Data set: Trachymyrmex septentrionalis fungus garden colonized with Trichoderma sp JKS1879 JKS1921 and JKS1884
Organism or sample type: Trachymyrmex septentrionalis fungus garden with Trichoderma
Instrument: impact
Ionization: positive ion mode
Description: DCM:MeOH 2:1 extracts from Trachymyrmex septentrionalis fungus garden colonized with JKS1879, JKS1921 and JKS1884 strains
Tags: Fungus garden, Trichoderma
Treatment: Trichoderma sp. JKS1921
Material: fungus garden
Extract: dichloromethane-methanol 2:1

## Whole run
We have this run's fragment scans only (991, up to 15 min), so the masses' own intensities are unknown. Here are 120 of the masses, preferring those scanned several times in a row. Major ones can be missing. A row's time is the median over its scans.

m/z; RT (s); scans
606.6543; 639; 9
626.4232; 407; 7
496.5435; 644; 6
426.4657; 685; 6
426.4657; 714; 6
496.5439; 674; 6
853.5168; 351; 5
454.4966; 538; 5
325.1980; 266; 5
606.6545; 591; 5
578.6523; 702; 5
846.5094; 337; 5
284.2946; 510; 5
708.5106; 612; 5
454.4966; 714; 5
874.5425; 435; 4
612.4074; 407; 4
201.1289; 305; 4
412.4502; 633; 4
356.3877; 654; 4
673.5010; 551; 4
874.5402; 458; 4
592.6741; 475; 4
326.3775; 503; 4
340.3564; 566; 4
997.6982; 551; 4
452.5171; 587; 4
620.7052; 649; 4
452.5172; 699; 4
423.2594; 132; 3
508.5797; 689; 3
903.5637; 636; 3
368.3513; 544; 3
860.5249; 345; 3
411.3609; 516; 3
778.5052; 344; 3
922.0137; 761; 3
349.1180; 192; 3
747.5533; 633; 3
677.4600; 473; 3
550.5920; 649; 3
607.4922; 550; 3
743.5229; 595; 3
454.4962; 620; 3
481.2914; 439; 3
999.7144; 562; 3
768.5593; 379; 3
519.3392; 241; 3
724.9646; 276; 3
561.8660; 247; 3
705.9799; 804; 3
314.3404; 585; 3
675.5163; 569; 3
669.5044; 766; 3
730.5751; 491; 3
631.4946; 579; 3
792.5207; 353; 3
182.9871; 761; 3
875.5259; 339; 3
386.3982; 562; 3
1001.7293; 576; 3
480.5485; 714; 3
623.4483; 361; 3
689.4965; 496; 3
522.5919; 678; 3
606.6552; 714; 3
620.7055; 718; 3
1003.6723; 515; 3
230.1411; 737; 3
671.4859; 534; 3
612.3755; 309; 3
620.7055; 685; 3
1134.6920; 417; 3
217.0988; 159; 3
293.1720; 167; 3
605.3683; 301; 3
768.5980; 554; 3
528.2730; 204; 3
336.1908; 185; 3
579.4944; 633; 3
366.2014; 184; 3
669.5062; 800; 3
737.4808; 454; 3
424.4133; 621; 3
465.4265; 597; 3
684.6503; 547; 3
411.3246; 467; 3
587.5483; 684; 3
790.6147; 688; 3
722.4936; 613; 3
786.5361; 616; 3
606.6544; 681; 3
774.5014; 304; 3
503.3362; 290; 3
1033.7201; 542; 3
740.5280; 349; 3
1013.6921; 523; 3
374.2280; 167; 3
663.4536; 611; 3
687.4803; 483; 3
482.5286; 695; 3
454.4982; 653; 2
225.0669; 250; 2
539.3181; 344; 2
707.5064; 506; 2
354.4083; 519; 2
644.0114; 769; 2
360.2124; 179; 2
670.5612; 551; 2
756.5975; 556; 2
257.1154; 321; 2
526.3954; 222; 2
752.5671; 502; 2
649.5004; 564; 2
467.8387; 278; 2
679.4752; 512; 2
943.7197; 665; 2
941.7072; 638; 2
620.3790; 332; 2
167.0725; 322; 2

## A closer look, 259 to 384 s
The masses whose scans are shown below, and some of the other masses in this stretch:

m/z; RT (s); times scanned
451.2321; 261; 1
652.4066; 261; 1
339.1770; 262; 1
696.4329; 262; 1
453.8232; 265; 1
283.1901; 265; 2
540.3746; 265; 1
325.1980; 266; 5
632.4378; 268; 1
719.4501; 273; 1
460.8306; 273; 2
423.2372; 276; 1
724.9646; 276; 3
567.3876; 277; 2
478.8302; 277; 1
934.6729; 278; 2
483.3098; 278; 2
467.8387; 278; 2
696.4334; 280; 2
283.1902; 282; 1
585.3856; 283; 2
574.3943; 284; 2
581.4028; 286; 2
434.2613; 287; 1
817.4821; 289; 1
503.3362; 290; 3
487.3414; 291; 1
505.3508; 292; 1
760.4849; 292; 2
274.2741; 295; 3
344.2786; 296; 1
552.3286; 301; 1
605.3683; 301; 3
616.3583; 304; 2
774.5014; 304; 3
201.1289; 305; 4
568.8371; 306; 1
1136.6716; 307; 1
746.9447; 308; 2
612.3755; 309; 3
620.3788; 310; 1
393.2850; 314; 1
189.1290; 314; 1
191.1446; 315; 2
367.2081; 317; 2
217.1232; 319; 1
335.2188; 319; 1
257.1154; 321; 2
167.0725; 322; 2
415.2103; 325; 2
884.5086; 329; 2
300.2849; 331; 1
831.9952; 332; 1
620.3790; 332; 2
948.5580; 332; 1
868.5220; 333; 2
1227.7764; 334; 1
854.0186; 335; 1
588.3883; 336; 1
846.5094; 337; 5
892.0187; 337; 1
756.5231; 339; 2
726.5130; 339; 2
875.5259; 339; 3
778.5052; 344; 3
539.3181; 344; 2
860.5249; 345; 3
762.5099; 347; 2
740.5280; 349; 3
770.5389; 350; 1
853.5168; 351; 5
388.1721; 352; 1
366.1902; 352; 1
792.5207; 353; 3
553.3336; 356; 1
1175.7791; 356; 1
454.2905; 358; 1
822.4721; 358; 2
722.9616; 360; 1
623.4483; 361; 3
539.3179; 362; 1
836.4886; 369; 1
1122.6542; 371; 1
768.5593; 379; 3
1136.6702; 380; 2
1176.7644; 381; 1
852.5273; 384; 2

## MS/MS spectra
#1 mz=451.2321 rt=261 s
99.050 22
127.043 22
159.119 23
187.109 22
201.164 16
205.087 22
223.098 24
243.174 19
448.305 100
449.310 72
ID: Ion formula probably C24H35O8+. Much of the strong signal is not assigned to this ion.

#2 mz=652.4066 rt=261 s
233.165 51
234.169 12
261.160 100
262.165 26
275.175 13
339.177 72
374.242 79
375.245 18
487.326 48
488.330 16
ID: Ion C36H54N5O6+, likely [M+H]+ of C36H53N5O6; structure open. Likely class: Carboxylic acids and derivatives.
Annotated peaks: 261.160 C15H21N2O2+; 339.177 C25H23O+; 374.242 C16H32N5O5+; 487.326 C33H43O3+

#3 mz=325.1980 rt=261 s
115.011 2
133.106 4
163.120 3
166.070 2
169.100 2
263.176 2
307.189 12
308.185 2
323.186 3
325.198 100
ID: Ion formula probably C16H30NaO5+. A better scan would help confirm this.

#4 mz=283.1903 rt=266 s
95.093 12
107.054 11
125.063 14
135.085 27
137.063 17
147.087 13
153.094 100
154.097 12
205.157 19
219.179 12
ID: The ion is C16H27O4+. Much of the strong signal is not assigned to this ion.

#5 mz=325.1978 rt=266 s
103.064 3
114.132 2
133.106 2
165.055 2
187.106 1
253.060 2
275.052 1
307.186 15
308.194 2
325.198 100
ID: Ion formula probably C16H30NaO5+. A better scan would help confirm this.

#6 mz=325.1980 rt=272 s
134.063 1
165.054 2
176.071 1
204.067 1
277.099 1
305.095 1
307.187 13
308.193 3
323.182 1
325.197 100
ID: Formula: undetermined. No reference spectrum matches.

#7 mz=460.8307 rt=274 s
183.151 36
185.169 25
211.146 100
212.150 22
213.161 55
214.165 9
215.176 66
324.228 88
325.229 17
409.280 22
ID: Formula: undetermined. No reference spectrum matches.

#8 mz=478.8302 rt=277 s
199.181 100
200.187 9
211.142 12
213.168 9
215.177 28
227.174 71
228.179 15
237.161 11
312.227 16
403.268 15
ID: Formula: undetermined. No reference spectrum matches.

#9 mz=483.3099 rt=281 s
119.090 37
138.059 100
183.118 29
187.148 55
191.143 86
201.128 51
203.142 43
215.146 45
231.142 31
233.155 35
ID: Ion formula probably C30H43O5+. This ion alone may not settle the call.

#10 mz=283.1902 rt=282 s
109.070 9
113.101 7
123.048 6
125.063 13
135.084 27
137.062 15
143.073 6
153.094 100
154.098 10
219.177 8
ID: The ion is C16H27O4+. Much of the strong signal is not assigned to this ion.

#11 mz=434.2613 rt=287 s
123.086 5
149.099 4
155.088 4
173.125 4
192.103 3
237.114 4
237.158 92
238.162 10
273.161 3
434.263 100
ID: Ion formula probably C21H37N3NaO5+.
Annotated peaks: 237.114 C13H17O4+; 237.158 C11H22N2NaO2+; 434.263 C21H37N3NaO5+ precursor

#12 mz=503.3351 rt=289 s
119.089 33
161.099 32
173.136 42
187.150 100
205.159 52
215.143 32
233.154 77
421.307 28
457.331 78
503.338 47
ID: Ion C30H47O6+, likely [M+H]+ of C30H46O6; structure open. Likely class: Prenol lipids.
Annotated peaks: 187.150 C14H19+; 205.159 C14H21O+; 215.143 C15H19O+; 233.154 C15H21O2+; 457.331 C29H45O4+ (CH2O2 lost); 503.338 C30H47O6+ precursor

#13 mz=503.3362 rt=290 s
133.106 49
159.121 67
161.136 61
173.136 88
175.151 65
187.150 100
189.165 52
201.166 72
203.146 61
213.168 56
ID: The ion is C30H47O6+. A better scan would help confirm this.

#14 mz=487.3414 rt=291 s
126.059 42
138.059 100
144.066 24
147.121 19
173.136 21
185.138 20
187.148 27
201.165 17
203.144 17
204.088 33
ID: Ion formula probably C30H47O5+. This ion alone may not settle the call. Much of the strong signal is not assigned to this ion.

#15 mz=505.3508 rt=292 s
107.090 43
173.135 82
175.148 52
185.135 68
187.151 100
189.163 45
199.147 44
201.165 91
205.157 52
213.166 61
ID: The ion is C30H49O6+. A better scan would help confirm this.

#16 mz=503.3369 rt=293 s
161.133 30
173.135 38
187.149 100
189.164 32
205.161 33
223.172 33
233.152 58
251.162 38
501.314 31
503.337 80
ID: The ion is C30H47O6+. A better scan would help confirm this.

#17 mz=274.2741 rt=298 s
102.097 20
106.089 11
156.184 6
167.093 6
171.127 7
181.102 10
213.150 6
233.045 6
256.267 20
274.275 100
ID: The ion is C16H36NO2+.

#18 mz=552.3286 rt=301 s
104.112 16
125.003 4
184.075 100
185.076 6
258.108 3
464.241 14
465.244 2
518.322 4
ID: Ion C26H51NO9P+, likely [M+H]+ of C26H50NO9P; structure open. Likely class: Glycerophospholipids.
Annotated peaks: 184.075 C5H15NO4P+; 464.241 C21H39NO8P+ (C5H12O lost)

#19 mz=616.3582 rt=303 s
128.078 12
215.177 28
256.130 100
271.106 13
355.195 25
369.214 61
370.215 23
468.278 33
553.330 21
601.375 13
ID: Formula candidates: C29H56NNaO9P+ 0.15. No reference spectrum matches.

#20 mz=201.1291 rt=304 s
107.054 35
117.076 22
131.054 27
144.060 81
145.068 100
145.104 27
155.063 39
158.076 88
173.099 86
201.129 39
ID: Neutral losses: C2H4 to 173.099, C4H8 to 145.068. Formula: undetermined. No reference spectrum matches.

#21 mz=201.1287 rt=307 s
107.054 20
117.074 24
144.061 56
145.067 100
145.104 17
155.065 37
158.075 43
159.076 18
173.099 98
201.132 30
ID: Ion formula probably C14H17O+. The call may need more than this one scan. Much of the strong signal is not assigned to this ion.

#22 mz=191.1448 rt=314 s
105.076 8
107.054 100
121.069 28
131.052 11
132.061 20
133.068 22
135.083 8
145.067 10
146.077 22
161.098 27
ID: Formula candidates: C10H23OS+ 0.09. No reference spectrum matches.

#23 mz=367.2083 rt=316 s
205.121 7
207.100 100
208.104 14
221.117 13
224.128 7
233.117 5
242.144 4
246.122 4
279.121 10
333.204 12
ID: Tentatively the lipid FA 18:2;O4 (C18H32O6, [M+Na]+).
Annotated peaks: 205.121 C11H18NaO2+; 207.100 C10H16NaO3+; 221.117 C11H18NaO3+; 233.117 C12H18NaO3+; 279.121 C13H20NaO5+ (C5H12O lost)

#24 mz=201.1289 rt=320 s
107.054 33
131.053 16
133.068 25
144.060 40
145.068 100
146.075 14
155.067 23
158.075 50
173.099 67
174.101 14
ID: Neutral losses: C2H4 to 173.099, C4H8 to 145.068, C5H8 to 133.068. Formula: undetermined. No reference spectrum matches.

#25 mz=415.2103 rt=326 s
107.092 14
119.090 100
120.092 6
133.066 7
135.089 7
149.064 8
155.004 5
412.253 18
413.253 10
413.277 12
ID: Ion formula probably C24H31O6+. Much of the strong signal is not assigned to this ion.

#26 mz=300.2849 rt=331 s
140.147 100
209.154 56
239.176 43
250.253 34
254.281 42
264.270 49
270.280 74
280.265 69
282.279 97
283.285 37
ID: Neutral losses: CH2O2 to 254.281. Formula: undetermined. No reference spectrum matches.

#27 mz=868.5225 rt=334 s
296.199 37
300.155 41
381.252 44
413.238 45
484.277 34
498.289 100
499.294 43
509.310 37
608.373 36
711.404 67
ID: Formula: undetermined. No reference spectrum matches.

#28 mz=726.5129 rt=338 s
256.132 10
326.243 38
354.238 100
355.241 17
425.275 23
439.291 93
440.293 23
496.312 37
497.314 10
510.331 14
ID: Ion C36H68N7O8+, likely [M+H]+ of C36H67N7O8; structure open. Likely class: Polypeptides.

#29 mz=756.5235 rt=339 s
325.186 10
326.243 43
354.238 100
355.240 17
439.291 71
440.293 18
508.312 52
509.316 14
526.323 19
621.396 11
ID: Ion C37H70N7O9+, likely [M+H]+ of C37H69N7O9; structure open. Likely class: Polypeptides.
Annotated peaks: 326.243 C12H32N5O5+

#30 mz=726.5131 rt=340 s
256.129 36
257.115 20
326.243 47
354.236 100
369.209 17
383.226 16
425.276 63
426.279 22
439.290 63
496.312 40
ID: Ion C36H68N7O8+, likely [M+H]+ of C36H67N7O8; structure open.
Annotated peaks: 354.236 C13H32N5O6+; 439.290 C17H39N6O7+

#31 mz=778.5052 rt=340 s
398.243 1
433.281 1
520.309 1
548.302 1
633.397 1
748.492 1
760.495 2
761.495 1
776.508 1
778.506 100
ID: Appears at about the same time as scan 29, and the two masses fit one molecule, C37H69N7O9, as [M+H]+ there and [M+Na]+ here. The ion is then C37H69N7NaO9+.
Annotated peaks: 548.302 C20H43N7NaO9+; 760.495 C37H67N7NaO8+ (H2O lost); 778.506 C37H69N7NaO9+ precursor

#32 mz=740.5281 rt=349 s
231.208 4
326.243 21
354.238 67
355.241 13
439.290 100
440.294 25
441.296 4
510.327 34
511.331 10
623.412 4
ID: Tentatively Hypocrin NPDG B, CCCCCCCC(=O)NC(C)(C)C(=O)NCC(=O)NC(CC(C)C)C(=O)NC(C)(C)C(=O)NCC(=O)NC(C(=O)NC(CO)CC(C)C)C(C)C or a related isomer (C37H69N7O8, [M+H]+).
Annotated peaks: 231.208 C12H27N2O2+; 326.243 C12H32N5O5+; 439.290 C17H39N6O7+; 510.327 C20H44N7O8+; 623.412 C31H55N6O7+

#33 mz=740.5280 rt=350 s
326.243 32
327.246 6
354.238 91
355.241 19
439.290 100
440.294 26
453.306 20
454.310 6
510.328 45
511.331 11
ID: Tentatively Hypocrin NPDG B, CCCCCCCC(=O)NC(C)(C)C(=O)NCC(=O)NC(CC(C)C)C(=O)NC(C)(C)C(=O)NCC(=O)NC(C(=O)NC(CO)CC(C)C)C(C)C or a related isomer (C37H69N7O8, [M+H]+). Likely class: Polypeptides.
Annotated peaks: 354.238 C13H32N5O6+; 439.290 C17H39N6O7+; 453.306 C18H41N6O7+

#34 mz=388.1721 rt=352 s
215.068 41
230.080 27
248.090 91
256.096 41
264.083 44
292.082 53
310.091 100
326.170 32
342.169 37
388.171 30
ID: Neutral losses: CH2O2 to 342.169. Formula: undetermined. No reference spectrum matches.

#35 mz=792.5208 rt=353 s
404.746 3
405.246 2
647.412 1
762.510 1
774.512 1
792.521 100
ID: Ion C38H71N7NaO9+, likely [M+Na]+ of C38H71N7O9; structure open. This ion alone may not settle the call.
Annotated peaks: 762.510 C37H69N7NaO8+ (CH2O lost); 774.512 C38H69N7NaO8+ (H2O lost); 792.521 C38H71N7NaO9+ precursor

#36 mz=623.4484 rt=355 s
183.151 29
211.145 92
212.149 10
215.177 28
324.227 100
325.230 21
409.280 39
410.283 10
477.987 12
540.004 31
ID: Tentatively CCC(C)C(NC(=O)C1CCCN1)C(=O)NC(CC(C)C)C(=O)NC(C)(C)C(=O)N1CCCC1C(=O)NC(CO)CC(C)C or a related isomer (C32H58N6O6, [M+H]+).
Annotated peaks: 183.151 C10H19N2O+; 211.145 C11H19N2O2+; 215.177 C11H23N2O2+; 409.280 C16H37N6O6+
Candidates for C32H58N6O6 [M+H]+, with the chance of each: 0.20 CCC(C)C(NC(=O)C1CCCN1)C(=O)NC(CC(C)C)C(=O)NC(C)(C)C(=O)N1CCCC1C(=O)NC(CO)CC(C)C; 0.80 something else

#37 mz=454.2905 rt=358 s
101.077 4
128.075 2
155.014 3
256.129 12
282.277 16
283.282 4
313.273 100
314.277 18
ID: lysophosphatidylethanolamine; LPE 16:0; C21H44NO7P; [M+H]+.

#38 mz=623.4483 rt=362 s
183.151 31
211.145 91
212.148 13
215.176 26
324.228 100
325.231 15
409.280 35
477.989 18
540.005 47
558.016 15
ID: Tentatively CCC(C)C(NC(=O)C1CCCN1)C(=O)NC(CC(C)C)C(=O)NC(C)(C)C(=O)N1CCCC1C(=O)NC(CO)CC(C)C or a related isomer (C32H58N6O6, [M+H]+).
Annotated peaks: 183.151 C10H19N2O+; 211.145 C11H19N2O2+; 215.176 C11H23N2O2+; 409.280 C16H37N6O6+
Candidates for C32H58N6O6 [M+H]+, with the chance of each: 0.20 CCC(C)C(NC(=O)C1CCCN1)C(=O)NC(CC(C)C)C(=O)NC(C)(C)C(=O)N1CCCC1C(=O)NC(CO)CC(C)C; 0.80 something else

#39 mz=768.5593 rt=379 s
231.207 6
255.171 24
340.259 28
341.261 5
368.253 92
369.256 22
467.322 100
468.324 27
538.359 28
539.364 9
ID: Tentatively CCCCCCCC(=O)NCC(=O)NC(C)C(=O)NC(CC(C)C)C(=O)NC(C)(CC)C(=O)NC(C)C(=O)NC(C(=O)NC(CO)CC(C)C)C(C)CC or a related isomer (C39H73N7O8, [M+H]+).
Annotated peaks: 231.207 C12H27N2O2+; 255.171 C13H23N2O3+; 368.253 C14H34N5O6+
Candidates for C39H73N7O8 [M+H]+, with the chance of each: 0.35 CCCCCCCC(=O)NCC(=O)NC(C)C(=O)NC(CC(C)C)C(=O)NC(C)(CC)C(=O)NC(C)C(=O)NC(C(=O)NC(CO)CC(C)C)C(C)CC; 0.05 CCCCCCCC(=O)NCC(=O)NC(C)C(=O)NC(CC(C)C)C(=O)NC(C)(CC)C(=O)NC(C)C(=O)NC(CC(C)C)C(=O)NC(CO)CC(C)C; 0.60 something else

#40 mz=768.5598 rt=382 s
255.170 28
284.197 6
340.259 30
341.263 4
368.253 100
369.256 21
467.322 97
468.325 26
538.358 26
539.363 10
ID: Tentatively CCCCCCCC(=O)NCC(=O)NC(C)C(=O)NC(CC(C)C)C(=O)NC(C)(CC)C(=O)NC(C)C(=O)NC(C(=O)NC(CO)CC(C)C)C(C)CC or a related isomer (C39H73N7O8, [M+H]+).
Annotated peaks: 284.197 C14H26N3O3+; 340.259 C13H34N5O5+; 368.253 C14H34N5O6+; 467.322 C19H43N6O7+; 538.358 C22H48N7O8+
Candidates for C39H73N7O8 [M+H]+, with the chance of each: 0.35 CCCCCCCC(=O)NCC(=O)NC(C)C(=O)NC(CC(C)C)C(=O)NC(C)(CC)C(=O)NC(C)C(=O)NC(C(=O)NC(CO)CC(C)C)C(C)CC; 0.05 CCCCCCCC(=O)NCC(=O)NC(C)C(=O)NC(CC(C)C)C(=O)NC(C)(CC)C(=O)NC(C)C(=O)NC(CC(C)C)C(=O)NC(CO)CC(C)C; 0.60 something else

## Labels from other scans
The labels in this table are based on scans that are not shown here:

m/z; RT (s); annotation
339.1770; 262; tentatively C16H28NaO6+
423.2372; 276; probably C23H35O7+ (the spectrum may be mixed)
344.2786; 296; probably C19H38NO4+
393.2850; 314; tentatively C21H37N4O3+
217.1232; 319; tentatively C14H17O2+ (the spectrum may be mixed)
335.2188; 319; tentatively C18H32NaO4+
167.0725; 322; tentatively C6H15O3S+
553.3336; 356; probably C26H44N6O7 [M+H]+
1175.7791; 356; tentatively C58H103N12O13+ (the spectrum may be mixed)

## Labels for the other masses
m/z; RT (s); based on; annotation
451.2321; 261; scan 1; tentatively C24H35O8+ (the spectrum may be mixed)
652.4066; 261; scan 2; probably C36H53N5O6 [M+H]+
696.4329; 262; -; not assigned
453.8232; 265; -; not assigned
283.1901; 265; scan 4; probably C16H27O4+ (the spectrum may be mixed)
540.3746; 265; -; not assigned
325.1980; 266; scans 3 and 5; tentatively C16H30NaO5+
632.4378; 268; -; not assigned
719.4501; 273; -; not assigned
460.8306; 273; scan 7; not assigned
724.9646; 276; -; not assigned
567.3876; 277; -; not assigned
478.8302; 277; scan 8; not assigned
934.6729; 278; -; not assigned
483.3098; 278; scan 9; tentatively C30H43O5+
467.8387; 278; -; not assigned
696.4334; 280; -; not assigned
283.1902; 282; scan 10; probably C16H27O4+ (the spectrum may be mixed)
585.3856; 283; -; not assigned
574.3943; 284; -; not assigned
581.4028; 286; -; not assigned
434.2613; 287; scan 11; tentatively C21H37N3NaO5+
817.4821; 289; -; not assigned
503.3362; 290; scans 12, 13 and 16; probably C30H46O6 [M+H]+
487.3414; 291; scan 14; tentatively C30H47O5+ (the spectrum may be mixed)
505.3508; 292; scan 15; probably C30H49O6+
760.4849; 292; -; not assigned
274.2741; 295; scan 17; probably C16H36NO2+
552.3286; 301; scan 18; probably C26H50NO9P [M+H]+
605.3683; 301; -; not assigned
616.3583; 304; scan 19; not assigned
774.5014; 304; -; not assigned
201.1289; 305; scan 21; tentatively C14H17O+ (the spectrum may be mixed)
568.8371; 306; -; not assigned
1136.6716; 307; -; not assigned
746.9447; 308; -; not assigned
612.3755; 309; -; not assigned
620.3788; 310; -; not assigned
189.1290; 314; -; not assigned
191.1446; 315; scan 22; not assigned
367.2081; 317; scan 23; tentatively FA 18:2;O4, C18H32O6 [M+Na]+
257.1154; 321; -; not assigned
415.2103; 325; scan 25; tentatively C24H31O6+ (the spectrum may be mixed)
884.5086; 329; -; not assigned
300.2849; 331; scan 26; not assigned
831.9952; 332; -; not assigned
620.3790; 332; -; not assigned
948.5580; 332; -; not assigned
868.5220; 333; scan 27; not assigned
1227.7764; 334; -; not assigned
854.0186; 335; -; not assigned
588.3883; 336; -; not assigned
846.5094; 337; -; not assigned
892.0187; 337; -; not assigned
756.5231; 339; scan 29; probably C37H69N7O9 [M+H]+
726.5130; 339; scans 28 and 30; probably C36H67N7O8 [M+H]+
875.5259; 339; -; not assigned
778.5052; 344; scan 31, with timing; probably [M+Na]+ of the molecule that gives 756.5231 (C37H69N7O9)
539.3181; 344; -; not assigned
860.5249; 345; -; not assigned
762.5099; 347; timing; probably [M+Na]+ of the molecule that gives 740.5280 (tentatively Hypocrin NPDG B or an isomer)
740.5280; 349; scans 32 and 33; tentatively Hypocrin NPDG B or an isomer, C37H69N7O8 [M+H]+
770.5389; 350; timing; probably [M+H]+ of the molecule that gives 792.5207 (C38H71N7O9)
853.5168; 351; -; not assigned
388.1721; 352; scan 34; not assigned
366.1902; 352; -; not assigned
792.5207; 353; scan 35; probably C38H71N7O9 [M+Na]+
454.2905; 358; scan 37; LPE 16:0, C21H44NO7P [M+H]+
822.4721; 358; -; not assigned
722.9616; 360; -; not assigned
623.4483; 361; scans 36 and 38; tentatively CCC(C)C(NC(=O)C1CCCN1)C(=O)NC(CC(C)C)C(=O)NC(C)(C)C(=O)N1CCCC1C(=O)NC(CO)CC(C)C or an isomer, C32H58N6O6 [M+H]+
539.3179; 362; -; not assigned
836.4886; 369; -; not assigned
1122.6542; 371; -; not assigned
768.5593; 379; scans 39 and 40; tentatively CCCCCCCC(=O)NCC(=O)NC(C)C(=O)NC(CC(C)C)C(=O)NC(C)(CC)C(=O)NC(C)C(=O)NC(C(=O)NC(CO)CC(C)C)C(C)CC or an isomer, C39H73N7O8 [M+H]+
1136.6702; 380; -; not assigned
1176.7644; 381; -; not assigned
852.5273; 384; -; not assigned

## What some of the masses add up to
- At 339 s, 2 masses probably come from one molecule, C37H69N7O9: 756.5231 [M+H]+ and 778.5052 [M+Na]+.
- At 349 s, 2 masses probably come from one molecule, tentatively Hypocrin NPDG B or an isomer (C37H69N7O8): 740.5280 [M+H]+ and 762.5099 [M+Na]+.
- At 353 s, 2 masses probably come from one molecule, C38H71N7O9: 792.5207 [M+Na]+ and 770.5389 [M+H]+.